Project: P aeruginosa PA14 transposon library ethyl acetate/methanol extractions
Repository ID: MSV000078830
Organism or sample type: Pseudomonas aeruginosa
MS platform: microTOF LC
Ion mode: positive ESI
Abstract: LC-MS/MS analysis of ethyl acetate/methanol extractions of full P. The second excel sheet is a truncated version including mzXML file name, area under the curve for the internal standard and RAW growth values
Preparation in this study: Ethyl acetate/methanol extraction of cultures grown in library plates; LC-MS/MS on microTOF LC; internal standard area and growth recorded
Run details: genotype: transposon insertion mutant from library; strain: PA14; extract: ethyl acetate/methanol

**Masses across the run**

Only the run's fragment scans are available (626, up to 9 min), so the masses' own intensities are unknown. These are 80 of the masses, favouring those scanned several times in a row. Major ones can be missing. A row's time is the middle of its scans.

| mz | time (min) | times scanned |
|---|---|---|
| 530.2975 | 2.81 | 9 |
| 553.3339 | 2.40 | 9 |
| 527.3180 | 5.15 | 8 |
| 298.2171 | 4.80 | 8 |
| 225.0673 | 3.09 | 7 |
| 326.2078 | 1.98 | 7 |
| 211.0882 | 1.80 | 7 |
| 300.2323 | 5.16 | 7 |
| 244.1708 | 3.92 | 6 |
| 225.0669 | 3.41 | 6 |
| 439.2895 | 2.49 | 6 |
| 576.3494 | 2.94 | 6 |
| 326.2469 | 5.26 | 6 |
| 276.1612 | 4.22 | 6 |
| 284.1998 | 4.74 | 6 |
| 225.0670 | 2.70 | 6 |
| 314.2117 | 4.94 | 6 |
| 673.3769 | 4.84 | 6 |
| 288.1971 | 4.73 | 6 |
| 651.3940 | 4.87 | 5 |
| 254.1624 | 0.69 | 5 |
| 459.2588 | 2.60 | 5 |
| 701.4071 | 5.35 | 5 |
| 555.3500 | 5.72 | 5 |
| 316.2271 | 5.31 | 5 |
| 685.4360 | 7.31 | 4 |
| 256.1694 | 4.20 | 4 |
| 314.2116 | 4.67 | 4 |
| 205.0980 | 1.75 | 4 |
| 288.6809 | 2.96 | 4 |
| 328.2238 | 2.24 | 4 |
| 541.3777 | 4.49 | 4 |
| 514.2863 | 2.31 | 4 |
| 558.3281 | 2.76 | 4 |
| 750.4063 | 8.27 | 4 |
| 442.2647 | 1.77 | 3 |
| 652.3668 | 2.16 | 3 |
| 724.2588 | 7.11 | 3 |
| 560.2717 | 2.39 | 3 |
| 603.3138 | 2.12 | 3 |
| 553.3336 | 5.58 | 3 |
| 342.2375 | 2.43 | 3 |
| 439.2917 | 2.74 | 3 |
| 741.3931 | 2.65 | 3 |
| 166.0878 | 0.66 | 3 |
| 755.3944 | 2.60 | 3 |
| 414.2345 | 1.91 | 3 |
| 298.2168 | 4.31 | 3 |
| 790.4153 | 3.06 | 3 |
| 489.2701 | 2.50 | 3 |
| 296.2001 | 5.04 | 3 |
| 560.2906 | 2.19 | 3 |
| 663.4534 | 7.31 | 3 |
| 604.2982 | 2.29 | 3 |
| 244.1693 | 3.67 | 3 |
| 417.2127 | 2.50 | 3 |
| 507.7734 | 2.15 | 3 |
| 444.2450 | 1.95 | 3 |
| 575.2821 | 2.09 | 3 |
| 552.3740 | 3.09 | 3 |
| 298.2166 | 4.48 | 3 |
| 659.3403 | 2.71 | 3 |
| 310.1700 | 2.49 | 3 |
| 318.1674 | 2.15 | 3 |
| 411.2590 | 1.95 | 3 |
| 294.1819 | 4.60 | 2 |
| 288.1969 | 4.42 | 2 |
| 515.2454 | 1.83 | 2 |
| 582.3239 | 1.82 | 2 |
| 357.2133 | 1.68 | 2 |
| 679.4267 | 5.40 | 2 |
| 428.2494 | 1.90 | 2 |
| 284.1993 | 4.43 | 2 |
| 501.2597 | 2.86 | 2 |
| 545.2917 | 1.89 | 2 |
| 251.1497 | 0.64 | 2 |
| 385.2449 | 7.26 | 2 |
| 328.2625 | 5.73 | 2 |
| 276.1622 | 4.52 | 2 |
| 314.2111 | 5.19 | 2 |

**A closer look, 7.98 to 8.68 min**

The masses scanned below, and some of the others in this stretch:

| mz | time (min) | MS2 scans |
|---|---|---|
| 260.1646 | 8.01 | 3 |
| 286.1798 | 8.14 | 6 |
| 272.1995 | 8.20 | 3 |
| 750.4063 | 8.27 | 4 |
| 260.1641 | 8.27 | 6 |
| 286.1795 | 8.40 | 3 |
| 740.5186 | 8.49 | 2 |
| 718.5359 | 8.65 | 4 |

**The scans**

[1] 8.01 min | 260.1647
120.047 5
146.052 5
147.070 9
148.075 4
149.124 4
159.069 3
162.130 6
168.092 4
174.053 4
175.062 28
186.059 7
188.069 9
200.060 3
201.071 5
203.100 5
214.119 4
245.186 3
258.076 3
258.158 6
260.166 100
[M+H]+ of C16H21NO2; best candidate, uncertain: 2-heptyl-3-hydroxy-4(1H)-Quinolone, CCCCCCCc1nc2ccccc2c(O)c1O. Confidence 0.61.
Possible structures for C16H21NO2 [M+H]+ (probability):
  2-heptyl-3-hydroxy-4(1H)-Quinolone, CCCCCCCc1nc2ccccc2c(O)c1O: 61%
  not listed: 39%
Peak formulas, by exact mass:
  174.053: C10H8NO2+ loss of C6H14
  188.069: C11H10NO2+ loss of C5H12
  260.166: C16H22NO2+ precursor

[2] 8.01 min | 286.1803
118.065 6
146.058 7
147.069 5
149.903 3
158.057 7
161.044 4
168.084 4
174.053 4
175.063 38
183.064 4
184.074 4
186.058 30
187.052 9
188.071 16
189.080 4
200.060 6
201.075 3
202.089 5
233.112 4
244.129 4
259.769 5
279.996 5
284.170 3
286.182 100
Likely formula C18H23NO2 ([M+H]+, ion C18H24NO2+).

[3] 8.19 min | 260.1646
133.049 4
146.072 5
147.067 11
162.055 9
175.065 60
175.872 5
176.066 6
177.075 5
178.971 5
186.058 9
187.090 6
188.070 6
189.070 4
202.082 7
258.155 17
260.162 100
Ion formula probably C16H22NO2+. This scan alone may not settle the call.

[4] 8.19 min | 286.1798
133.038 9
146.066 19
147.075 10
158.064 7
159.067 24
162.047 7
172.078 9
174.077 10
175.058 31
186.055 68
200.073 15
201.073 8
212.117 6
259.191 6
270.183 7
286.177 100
Ion formula probably C18H24NO2+.

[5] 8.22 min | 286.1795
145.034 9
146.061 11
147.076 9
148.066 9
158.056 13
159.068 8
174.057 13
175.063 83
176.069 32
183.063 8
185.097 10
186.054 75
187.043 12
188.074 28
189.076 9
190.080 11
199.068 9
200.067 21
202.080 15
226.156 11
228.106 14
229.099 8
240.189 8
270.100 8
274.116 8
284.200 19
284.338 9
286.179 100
Ion formula probably C18H24NO2+. Confidence 0.77.
Possible structures for C18H23NO2 [M+H]+ (probability):
  1-hydroxy-2-(non-1-en-1-yl)quinolin-4-one, CCCCCCCC=Cc1cc(=O)c2ccccc2n1O: 9%
  1-hydroxy-2-[(E)-non-2-enyl]quinolin-4-one, CCCCCCC=CCc1cc(=O)c2ccccc2n1O: 3%
  not listed: 88%
Peak formulas, by exact mass:
  146.061: C9H8NO+
  174.057: C10H8NO2+
  185.097: C13H13O+
  186.054: C11H8NO2+
  286.179: C18H24NO2+ precursor

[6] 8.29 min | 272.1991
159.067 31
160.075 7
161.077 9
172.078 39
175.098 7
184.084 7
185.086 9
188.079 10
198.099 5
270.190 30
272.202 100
Ion formula probably C18H26NO+. This scan alone may not settle the call.

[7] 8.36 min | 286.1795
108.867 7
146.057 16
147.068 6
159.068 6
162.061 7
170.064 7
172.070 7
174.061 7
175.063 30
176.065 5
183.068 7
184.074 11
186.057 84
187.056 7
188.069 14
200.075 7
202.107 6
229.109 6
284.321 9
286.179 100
Probably not a sample metabolite as such: calcium adduct ion, CaC15H29NNa+. Confidence 0.79.

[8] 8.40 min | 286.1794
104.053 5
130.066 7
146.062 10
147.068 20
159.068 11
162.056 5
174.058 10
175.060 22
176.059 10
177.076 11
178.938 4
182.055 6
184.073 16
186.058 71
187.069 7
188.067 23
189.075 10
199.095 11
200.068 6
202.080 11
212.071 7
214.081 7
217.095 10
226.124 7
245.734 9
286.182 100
Likely formula C18H23NO2 ([M+H]+, ion C18H24NO2+). Some main peaks are unassigned, so the spectrum may be mixed.

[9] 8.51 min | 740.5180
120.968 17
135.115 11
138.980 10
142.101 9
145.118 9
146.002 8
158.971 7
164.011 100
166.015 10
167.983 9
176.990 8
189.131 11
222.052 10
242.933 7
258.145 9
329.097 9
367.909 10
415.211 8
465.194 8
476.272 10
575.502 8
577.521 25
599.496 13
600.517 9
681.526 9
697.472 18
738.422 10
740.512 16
Probably PE 34:1, C39H76NO8P, as [M+Na]+. Confidence 0.74.
Peak formulas, by exact mass:
  120.968: C2H2O4P+
  138.980: C2H4O5P+
  697.472: C37H71NaO8P+ loss of C2H5N
  740.512: C39H76NNaO8P+ precursor

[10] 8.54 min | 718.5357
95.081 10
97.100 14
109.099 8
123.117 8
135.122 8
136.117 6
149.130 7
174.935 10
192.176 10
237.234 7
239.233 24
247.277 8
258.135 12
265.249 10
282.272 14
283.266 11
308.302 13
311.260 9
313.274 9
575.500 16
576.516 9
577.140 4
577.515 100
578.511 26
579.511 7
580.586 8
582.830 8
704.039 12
Probably PE 34:1, C39H76NO8P, as [M+H]+. Confidence 0.74.
Peak formulas, by exact mass:
  97.100: C7H13+
  123.117: C9H15+
  192.176: C13H22N+
  258.135: C12H20NO5+
  265.249: C18H33O+
  283.266: C18H35O2+
  311.260: C19H35O3+
  313.274: C19H37O3+
  577.515: C37H69O4+

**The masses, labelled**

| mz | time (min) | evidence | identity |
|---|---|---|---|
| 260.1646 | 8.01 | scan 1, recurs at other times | tentatively 2-heptyl-3-hydroxy-4(1H)-Quinolone, C16H21NO2 [M+H]+ (perhaps background, or a peak's tail) |
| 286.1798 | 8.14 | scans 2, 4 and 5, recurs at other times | probably C18H23NO2 [M+H]+ (perhaps background, or a peak's tail) |
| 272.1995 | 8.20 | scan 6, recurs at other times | tentatively C18H26NO+ (perhaps background, or a peak's tail) |
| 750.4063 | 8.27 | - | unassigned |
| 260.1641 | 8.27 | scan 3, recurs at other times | tentatively C16H22NO2+ (perhaps background, or a peak's tail) |
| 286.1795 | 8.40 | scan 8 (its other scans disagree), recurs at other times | probably C18H23NO2 [M+H]+ (the spectrum may be mixed) (perhaps background, or a peak's tail) |
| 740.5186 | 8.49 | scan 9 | likely PE 34:1, C39H76NO8P [M+Na]+ |
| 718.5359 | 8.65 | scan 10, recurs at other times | likely PE 34:1, C39H76NO8P [M+H]+ (perhaps background, or a peak's tail) |